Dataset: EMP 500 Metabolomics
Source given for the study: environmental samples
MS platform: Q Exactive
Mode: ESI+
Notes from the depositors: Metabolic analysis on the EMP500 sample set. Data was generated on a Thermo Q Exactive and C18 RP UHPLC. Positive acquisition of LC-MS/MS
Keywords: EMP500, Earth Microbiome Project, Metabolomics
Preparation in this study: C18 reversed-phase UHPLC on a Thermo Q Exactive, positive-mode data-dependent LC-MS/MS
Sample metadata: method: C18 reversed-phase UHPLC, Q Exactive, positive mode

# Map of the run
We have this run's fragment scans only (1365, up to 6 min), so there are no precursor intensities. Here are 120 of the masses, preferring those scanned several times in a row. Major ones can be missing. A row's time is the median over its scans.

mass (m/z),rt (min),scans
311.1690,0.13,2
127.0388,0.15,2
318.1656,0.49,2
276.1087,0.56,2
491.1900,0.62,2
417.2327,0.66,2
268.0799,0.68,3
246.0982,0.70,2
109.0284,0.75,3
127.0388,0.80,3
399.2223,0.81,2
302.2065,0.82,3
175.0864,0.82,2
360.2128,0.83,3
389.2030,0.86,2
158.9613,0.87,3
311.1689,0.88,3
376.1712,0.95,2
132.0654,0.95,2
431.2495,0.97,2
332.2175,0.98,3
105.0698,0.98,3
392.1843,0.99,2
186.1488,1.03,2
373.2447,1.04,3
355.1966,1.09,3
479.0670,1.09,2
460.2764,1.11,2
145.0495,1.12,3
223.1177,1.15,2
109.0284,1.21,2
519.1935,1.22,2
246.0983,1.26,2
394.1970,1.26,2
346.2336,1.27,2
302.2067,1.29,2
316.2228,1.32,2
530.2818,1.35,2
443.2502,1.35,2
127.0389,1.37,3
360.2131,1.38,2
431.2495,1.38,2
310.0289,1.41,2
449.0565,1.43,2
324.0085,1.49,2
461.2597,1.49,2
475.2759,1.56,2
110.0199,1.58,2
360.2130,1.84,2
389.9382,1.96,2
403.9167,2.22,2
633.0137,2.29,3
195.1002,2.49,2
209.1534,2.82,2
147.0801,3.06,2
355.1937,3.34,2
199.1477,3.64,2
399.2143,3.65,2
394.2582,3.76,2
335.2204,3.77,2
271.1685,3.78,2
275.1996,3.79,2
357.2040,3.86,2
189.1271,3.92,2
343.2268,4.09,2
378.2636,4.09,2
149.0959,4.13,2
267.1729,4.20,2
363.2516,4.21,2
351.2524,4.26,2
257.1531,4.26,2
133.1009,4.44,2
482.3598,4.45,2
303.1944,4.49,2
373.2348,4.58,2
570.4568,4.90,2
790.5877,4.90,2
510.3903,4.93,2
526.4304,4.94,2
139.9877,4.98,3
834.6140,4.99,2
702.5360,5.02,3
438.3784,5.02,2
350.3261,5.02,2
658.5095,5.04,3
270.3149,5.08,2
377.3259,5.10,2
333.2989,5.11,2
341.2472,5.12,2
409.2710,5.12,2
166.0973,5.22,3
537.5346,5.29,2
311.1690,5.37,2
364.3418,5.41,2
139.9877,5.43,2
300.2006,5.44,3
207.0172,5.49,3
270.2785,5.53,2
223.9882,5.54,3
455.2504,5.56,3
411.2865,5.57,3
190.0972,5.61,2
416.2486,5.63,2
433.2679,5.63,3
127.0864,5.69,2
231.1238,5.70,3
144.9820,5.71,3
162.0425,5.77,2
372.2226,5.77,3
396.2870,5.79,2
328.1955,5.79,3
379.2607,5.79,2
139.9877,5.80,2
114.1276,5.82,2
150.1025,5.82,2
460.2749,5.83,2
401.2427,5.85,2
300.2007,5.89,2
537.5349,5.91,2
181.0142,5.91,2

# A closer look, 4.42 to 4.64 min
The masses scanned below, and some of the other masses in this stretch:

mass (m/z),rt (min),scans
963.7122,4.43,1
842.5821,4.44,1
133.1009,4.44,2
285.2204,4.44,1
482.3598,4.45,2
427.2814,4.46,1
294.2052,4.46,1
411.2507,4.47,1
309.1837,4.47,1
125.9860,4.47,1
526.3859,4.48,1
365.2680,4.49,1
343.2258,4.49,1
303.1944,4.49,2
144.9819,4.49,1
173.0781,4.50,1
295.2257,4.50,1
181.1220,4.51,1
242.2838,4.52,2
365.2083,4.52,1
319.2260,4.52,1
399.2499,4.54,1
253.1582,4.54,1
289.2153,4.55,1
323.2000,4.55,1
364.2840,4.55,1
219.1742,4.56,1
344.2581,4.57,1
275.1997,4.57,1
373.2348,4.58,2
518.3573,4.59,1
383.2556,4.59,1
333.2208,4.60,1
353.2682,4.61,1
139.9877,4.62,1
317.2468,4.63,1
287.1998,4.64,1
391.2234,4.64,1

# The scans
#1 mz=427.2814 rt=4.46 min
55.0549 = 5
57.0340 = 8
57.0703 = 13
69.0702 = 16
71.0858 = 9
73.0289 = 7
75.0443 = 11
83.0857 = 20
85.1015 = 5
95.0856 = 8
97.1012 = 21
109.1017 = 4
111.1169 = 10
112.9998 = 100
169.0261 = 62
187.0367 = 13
Best ion formula, uncertain: C27H39O4+. A better scan would help confirm this. Much of the strong signal is not assigned to this ion.

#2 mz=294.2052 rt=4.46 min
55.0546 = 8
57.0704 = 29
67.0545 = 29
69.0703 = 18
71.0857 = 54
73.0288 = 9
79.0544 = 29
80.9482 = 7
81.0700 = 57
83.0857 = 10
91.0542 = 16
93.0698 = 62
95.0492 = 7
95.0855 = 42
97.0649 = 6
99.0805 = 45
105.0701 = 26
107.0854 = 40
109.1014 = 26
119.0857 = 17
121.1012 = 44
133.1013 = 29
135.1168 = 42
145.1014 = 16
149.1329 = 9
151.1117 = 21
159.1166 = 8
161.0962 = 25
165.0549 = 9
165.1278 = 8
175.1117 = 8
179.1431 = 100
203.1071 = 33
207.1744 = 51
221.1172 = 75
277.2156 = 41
C17H28NO3+; most likely C17H24O3 as [M+NH4]+. No structure assigned. Confidence 0.90.
Annotated peaks:
221.1172 C13H17O3+ (loss of C4H11N)
207.1744 C14H23O+ (loss of C3H5NO2)
179.1431 C12H19O+
175.1117 C12H15O+
165.1278 C11H17O+
165.0549 C9H9O3+
161.0962 C11H13O+
159.1166 C12H15+
151.1117 C10H15O+
149.1329 C11H17+
145.1014 C11H13+
135.1168 C10H15+
133.1013 C10H13+
121.1012 C9H13+
119.0857 C9H11+
109.1014 C8H13+
107.0854 C8H11+
105.0701 C8H9+
99.0805 C6H11O+
97.0649 C6H9O+
95.0855 C7H11+
95.0492 C6H7O+
93.0698 C7H9+
91.0542 C7H7+
83.0857 C6H11+
81.0700 C6H9+
79.0544 C6H7+
73.0288 C3H5O2+
71.0857 C5H11+
69.0703 C5H9+
67.0545 C5H7+
57.0704 C4H9+
55.0546 C4H7+

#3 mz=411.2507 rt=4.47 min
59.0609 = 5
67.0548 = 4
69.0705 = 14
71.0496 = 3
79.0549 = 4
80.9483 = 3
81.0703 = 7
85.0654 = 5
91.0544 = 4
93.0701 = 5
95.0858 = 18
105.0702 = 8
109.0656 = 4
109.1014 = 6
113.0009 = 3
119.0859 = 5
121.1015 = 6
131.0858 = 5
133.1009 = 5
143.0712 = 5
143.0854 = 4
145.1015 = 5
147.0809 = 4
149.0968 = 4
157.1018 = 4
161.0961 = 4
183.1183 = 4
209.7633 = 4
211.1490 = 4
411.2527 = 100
Best ion formula, uncertain: C26H35O4+. Confidence 0.63.
Annotated peaks:
411.2527 C26H35O4+ precursor
211.1490 C16H19+
161.0961 C11H13O+
157.1018 C12H13+
149.0968 C10H13O+
147.0809 C10H11O+
145.1015 C11H13+
143.0854 C11H11+
143.0712 C7H11O3+
133.1009 C10H13+
131.0858 C10H11+
121.1015 C9H13+
119.0859 C9H11+
109.1014 C8H13+
109.0656 C7H9O+
105.0702 C8H9+
95.0858 C7H11+
93.0701 C7H9+
91.0544 C7H7+
85.0654 C5H9O+
81.0703 C6H9+
79.0549 C6H7+
71.0496 C4H7O+
69.0705 C5H9+
67.0548 C5H7+

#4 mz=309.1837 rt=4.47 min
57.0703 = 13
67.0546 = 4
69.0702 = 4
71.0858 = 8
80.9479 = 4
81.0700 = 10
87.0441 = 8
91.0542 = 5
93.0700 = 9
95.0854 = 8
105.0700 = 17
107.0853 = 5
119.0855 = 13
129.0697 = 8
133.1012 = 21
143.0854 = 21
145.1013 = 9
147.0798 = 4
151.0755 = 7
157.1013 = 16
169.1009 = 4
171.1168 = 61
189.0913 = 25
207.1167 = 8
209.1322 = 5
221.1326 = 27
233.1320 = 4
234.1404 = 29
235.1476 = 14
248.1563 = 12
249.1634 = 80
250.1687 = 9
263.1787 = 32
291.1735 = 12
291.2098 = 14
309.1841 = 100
The ion is C21H25O2+. Confidence 1.00.
Annotated peaks:
309.1841 C21H25O2+ precursor
291.1735 C21H23O+ (loss of H2O)
263.1787 C20H23+ (loss of CH2O2)
249.1634 C19H21+ (loss of C2H4O2)
248.1563 C19H20+•
235.1476 C18H19+ (loss of C3H6O2)
234.1404 C18H18+•
233.1320 C18H17+ (loss of C3H8O2)
221.1326 C17H17+ (loss of C4H8O2)
209.1322 C16H17+
207.1167 C16H15+
189.0913 C12H13O2+
171.1168 C13H15+
169.1009 C13H13+
157.1013 C12H13+
151.0755 C9H11O2+
147.0798 C10H11O+
145.1013 C11H13+
143.0854 C11H11+
133.1012 C10H13+
129.0697 C10H9+
119.0855 C9H11+
107.0853 C8H11+
105.0700 C8H9+
95.0854 C7H11+
93.0700 C7H9+
91.0542 C7H7+
87.0441 C4H7O2+
81.0700 C6H9+
71.0858 C5H11+
69.0702 C5H9+
67.0546 C5H7+
57.0703 C4H9+
Ranked candidates for C21H26O3 [M+H-H2O]+:
CC(C=Cc1c(C)cc(CO)c(C)c1C)=CC=CC(C)=CC(=O)O: 22%
CC(C=Cc1cc(C)c(CO)c(C)c1C)=CC=CC(C)=CC(=O)O: 5%
none of these: 73%

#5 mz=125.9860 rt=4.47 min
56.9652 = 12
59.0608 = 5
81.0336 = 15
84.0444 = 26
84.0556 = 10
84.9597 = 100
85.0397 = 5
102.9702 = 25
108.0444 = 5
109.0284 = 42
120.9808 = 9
Probably not a sample metabolite as such: calcium adduct ion, CaC3H4NO2+. Confidence 0.65.

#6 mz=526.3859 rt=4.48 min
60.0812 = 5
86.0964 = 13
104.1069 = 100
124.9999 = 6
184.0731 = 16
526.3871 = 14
The ion is C26H57NO7P+. Confidence 1.00. Class: Glycerophospholipids.
Annotated peaks:
526.3871 C26H57NO7P+ precursor
184.0731 C5H15NO4P+
124.9999 C2H6O4P+
104.1069 C5H14NO+
86.0964 C5H12N+
60.0812 C3H10N+

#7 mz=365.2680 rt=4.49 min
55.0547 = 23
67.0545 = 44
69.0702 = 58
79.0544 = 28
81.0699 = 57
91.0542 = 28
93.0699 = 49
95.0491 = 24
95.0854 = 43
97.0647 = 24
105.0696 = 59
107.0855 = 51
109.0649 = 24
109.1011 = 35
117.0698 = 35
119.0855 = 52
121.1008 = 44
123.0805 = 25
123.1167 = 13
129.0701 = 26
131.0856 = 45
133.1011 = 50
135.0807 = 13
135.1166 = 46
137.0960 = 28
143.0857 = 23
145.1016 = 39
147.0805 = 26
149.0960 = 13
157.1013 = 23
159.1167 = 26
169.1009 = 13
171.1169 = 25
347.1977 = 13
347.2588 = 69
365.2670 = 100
The ion is C22H37O4+. Confidence 1.00.
Annotated peaks:
365.2670 C22H37O4+ precursor
347.2588 C22H35O3+ (loss of H2O)
171.1169 C13H15+
169.1009 C13H13+
159.1167 C12H15+
157.1013 C12H13+
149.0960 C10H13O+
147.0805 C10H11O+
145.1016 C11H13+
143.0857 C11H11+
137.0960 C9H13O+
135.1166 C10H15+
135.0807 C9H11O+
133.1011 C10H13+
131.0856 C10H11+
129.0701 C10H9+
123.1167 C9H15+
123.0805 C8H11O+
121.1008 C9H13+
119.0855 C9H11+
117.0698 C9H9+
109.1011 C8H13+
109.0649 C7H9O+
107.0855 C8H11+
105.0696 C8H9+
97.0647 C6H9O+
95.0854 C7H11+
95.0491 C6H7O+
93.0699 C7H9+
91.0542 C7H7+
81.0699 C6H9+
79.0544 C6H7+
69.0702 C5H9+
67.0545 C5H7+
55.0547 C4H7+

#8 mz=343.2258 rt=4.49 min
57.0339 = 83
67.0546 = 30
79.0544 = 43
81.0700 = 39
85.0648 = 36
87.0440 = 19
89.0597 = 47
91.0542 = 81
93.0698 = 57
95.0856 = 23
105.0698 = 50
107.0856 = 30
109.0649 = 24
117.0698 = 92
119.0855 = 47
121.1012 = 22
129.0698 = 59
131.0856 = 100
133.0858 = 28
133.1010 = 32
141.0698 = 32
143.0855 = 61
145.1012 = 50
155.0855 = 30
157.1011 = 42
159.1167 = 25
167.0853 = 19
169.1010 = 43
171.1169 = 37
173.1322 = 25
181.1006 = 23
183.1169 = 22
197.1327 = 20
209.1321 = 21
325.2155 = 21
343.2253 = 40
The ion is C22H31O3+. Confidence 1.00.
Annotated peaks:
343.2253 C22H31O3+ precursor
325.2155 C22H29O2+ (loss of H2O)
209.1321 C16H17+
197.1327 C15H17+
183.1169 C14H15+
181.1006 C14H13+
173.1322 C13H17+
171.1169 C13H15+
169.1010 C13H13+
167.0853 C13H11+
159.1167 C12H15+
157.1011 C12H13+
155.0855 C12H11+
145.1012 C11H13+
143.0855 C11H11+
141.0698 C11H9+
133.1010 C10H13+
131.0856 C10H11+
129.0698 C10H9+
121.1012 C9H13+
119.0855 C9H11+
117.0698 C9H9+
109.0649 C7H9O+
107.0856 C8H11+
105.0698 C8H9+
95.0856 C7H11+
93.0698 C7H9+
91.0542 C7H7+
87.0440 C4H7O2+
85.0648 C5H9O+
81.0700 C6H9+
79.0544 C6H7+
67.0546 C5H7+
57.0339 C3H5O+

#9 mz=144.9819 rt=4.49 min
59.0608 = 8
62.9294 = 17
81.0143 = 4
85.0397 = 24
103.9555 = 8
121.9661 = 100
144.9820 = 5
Likely inorganic or metal-containing ion. A better scan would help confirm this. Confidence 0.78.

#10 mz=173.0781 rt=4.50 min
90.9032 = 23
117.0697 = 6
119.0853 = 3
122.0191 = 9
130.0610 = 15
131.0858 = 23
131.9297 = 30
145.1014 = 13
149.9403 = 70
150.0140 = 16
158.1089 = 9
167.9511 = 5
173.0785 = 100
Best ion formula, uncertain: C6H14NaO4+. A better scan would help confirm this.

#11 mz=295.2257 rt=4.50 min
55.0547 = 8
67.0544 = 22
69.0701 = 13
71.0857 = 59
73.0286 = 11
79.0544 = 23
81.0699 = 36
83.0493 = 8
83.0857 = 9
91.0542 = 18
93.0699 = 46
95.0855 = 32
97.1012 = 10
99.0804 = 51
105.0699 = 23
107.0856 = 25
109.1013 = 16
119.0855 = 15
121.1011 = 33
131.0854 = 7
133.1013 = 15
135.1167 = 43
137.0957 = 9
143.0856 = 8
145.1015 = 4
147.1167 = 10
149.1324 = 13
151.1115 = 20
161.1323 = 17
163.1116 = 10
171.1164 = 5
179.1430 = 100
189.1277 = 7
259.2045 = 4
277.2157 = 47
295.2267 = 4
C18H30O3, seen as [M+H]+: FA 18:3;O. The places of the oxygens and of any double bond are not determined.
Annotated peaks:
295.2267 C18H31O3+ precursor
277.2157 C18H29O2+ (loss of H2O)
179.1430 C12H19O+
163.1116 C11H15O+
161.1323 C12H17+
151.1115 C10H15O+
149.1324 C11H17+
147.1167 C11H15+
145.1015 C11H13+
137.0957 C9H13O+
135.1167 C10H15+
133.1013 C10H13+
131.0854 C10H11+
121.1011 C9H13+
119.0855 C9H11+
109.1013 C8H13+
107.0856 C8H11+
105.0699 C8H9+
99.0804 C6H11O+
97.1012 C7H13+
95.0855 C7H11+
93.0699 C7H9+
91.0542 C7H7+
83.0857 C6H11+
83.0493 C5H7O+
81.0699 C6H9+
79.0544 C6H7+
71.0857 C5H11+
69.0701 C5H9+
67.0544 C5H7+
55.0547 C4H7+

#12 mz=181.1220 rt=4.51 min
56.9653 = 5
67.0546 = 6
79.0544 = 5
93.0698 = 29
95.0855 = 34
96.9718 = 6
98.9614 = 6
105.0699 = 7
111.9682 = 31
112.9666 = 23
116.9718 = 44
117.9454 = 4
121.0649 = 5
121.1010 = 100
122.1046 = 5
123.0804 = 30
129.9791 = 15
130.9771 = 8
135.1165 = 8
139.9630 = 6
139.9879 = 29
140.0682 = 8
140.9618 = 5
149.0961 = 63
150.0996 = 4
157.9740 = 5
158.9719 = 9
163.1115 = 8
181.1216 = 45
C11H17O2+; most likely C11H16O2 as [M+H]+. No structure assigned. Confidence 0.80.
Annotated peaks:
181.1216 C11H17O2+ precursor
163.1115 C11H15O+ (loss of H2O)
149.0961 C10H13O+ (loss of CH4O)
135.1165 C10H15+ (loss of CH2O2)
123.0804 C8H11O+ (loss of C3H6O)
121.1010 C9H13+ (loss of C2H4O2)
121.0649 C8H9O+ (loss of C3H8O)
105.0699 C8H9+ (loss of C3H8O2)
95.0855 C7H11+ (loss of C4H6O2)
93.0698 C7H9+ (loss of C4H8O2)
79.0544 C6H7+
67.0546 C5H7+
Ranked candidates for C11H16O2 [M+H]+:
methyl 2-cyclohept-2-en-1-ylprop-2-enoate, C=C(C(=O)OC)C1C=CCCCC1: 6%
methyl 8-methylbicyclo[3.2.1]oct-2-ene-2-carboxylate, COC(=O)C1=CCC2CCC1C2C: 4%
methyl (1R,4Z,8S)-bicyclo[6.1.0]non-4-ene-9-carboxylate, COC(=O)C1C2CCC=CCCC21: 3%
none of these: 87%

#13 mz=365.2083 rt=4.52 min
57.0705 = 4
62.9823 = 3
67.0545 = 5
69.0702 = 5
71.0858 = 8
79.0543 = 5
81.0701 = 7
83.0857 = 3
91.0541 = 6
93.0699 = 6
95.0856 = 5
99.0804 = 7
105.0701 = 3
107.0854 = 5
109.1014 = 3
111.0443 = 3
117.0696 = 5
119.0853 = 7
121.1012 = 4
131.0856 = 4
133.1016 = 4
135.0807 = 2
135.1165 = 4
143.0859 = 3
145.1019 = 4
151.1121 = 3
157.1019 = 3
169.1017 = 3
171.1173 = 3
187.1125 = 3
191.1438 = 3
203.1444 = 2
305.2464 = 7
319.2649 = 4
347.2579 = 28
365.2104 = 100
The ion is C22H30NaO3+. This ion alone may not settle the call. Confidence 0.98.
Annotated peaks:
365.2104 C22H30NaO3+ precursor
191.1438 C13H19O+
187.1125 C13H15O+
171.1173 C13H15+
169.1017 C13H13+
157.1019 C12H13+
151.1121 C10H15O+
145.1019 C11H13+
143.0859 C11H11+
135.1165 C10H15+
135.0807 C9H11O+
133.1016 C10H13+
131.0856 C10H11+
121.1012 C9H13+
119.0853 C9H11+
117.0696 C9H9+
111.0443 C6H7O2+
109.1014 C8H13+
107.0854 C8H11+
105.0701 C8H9+
99.0804 C6H11O+
95.0856 C7H11+
93.0699 C7H9+
91.0541 C7H7+
83.0857 C6H11+
81.0701 C6H9+
79.0543 C6H7+
71.0858 C5H11+
69.0702 C5H9+
67.0545 C5H7+
57.0705 C4H9+

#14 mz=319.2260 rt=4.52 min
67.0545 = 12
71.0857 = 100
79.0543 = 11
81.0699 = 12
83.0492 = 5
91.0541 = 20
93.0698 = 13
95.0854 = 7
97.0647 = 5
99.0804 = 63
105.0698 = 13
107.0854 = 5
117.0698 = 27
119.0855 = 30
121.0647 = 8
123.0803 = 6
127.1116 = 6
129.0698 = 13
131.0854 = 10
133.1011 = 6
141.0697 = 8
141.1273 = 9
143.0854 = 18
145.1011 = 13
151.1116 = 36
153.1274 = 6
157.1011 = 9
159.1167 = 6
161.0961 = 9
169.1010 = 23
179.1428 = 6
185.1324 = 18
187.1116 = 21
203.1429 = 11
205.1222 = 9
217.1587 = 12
The ion is C20H31O3+. Confidence 1.00.
Annotated peaks:
217.1587 C15H21O+
205.1222 C13H17O2+
203.1429 C14H19O+
187.1116 C13H15O+
185.1324 C14H17+
179.1428 C12H19O+
169.1010 C13H13+
161.0961 C11H13O+
159.1167 C12H15+
157.1011 C12H13+
153.1274 C10H17O+
151.1116 C10H15O+
145.1011 C11H13+
143.0854 C11H11+
141.1273 C9H17O+
141.0697 C11H9+
133.1011 C10H13+
131.0854 C10H11+
129.0698 C10H9+
127.1116 C8H15O+
123.0803 C8H11O+
121.0647 C8H9O+
119.0855 C9H11+
117.0698 C9H9+
107.0854 C8H11+
105.0698 C8H9+
99.0804 C6H11O+
97.0647 C6H9O+
95.0854 C7H11+
93.0698 C7H9+
91.0541 C7H7+
83.0492 C5H7O+
81.0699 C6H9+
79.0543 C6H7+
71.0857 C5H11+
67.0545 C5H7+

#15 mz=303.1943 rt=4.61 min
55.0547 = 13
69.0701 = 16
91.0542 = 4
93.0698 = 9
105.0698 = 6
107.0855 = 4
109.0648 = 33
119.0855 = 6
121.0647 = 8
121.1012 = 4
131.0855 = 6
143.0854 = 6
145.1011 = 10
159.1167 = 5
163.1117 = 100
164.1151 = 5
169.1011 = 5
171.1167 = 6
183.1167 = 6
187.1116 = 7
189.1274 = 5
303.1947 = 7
The ion is C19H27O3+. Confidence 1.00.
Annotated peaks:
303.1947 C19H27O3+ precursor
189.1274 C13H17O+
187.1116 C13H15O+
183.1167 C14H15+
171.1167 C13H15+
169.1011 C13H13+
163.1117 C11H15O+
159.1167 C12H15+
145.1011 C11H13+
143.0854 C11H11+
131.0855 C10H11+
121.1012 C9H13+
121.0647 C8H9O+
119.0855 C9H11+
109.0648 C7H9O+
107.0855 C8H11+
105.0698 C8H9+
93.0698 C7H9+
91.0542 C7H7+
69.0701 C5H9+
55.0547 C4H7+

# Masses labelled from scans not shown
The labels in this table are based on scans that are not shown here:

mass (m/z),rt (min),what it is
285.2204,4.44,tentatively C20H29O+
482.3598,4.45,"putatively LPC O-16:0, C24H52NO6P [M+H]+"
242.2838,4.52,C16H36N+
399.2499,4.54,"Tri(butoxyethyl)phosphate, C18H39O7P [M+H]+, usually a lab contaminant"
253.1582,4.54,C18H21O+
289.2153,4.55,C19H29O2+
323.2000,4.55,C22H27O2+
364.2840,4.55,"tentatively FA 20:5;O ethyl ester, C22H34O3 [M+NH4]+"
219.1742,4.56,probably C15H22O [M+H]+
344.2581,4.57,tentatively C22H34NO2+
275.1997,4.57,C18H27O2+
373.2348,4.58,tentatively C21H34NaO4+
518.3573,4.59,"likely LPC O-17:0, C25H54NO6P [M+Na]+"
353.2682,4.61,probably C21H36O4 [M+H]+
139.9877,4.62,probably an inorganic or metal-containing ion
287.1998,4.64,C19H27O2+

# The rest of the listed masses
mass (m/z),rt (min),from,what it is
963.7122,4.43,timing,probably [2M+H]+ of the molecule that gives 482.3598 (putatively LPC O-16:0)
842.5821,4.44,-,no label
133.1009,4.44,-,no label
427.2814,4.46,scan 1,tentatively C27H39O4+ (the spectrum may be mixed)
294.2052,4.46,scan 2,probably C17H24O3 [M+NH4]+
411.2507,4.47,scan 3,tentatively C26H35O4+
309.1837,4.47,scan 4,C21H25O2+
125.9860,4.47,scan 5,probably a calcium adduct ion
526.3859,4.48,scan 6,C26H57NO7P+
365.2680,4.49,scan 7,C22H37O4+
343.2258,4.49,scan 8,C22H31O3+
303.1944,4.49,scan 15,C19H27O3+
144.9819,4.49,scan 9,probably an inorganic or metal-containing ion
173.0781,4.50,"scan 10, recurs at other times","tentatively C6H14NaO4+ (perhaps background, or a peak's tail)"
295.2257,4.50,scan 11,"putatively FA 18:3;O, C18H30O3 [M+H]+"
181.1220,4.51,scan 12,probably C11H16O2 [M+H]+
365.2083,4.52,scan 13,probably C22H30NaO3+
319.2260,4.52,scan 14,C20H31O3+
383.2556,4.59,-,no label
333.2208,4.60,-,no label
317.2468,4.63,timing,probably [M+H-2H2O]+ of the molecule that gives 353.2682 (C21H36O4)
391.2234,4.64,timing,probably [M+K]+ of the molecule that gives 353.2682 (C21H36O4)

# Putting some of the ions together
- At 4.45 min, 2 masses probably come from one molecule, putatively LPC O-16:0 (C24H52NO6P): 482.3598 [M+H]+ and 963.7122 [2M+H]+.
- At 4.61 min, 3 masses probably come from one molecule, C21H36O4: 353.2682 [M+H]+, 391.2234 [M+K]+ and 317.2468 [M+H-2H2O]+.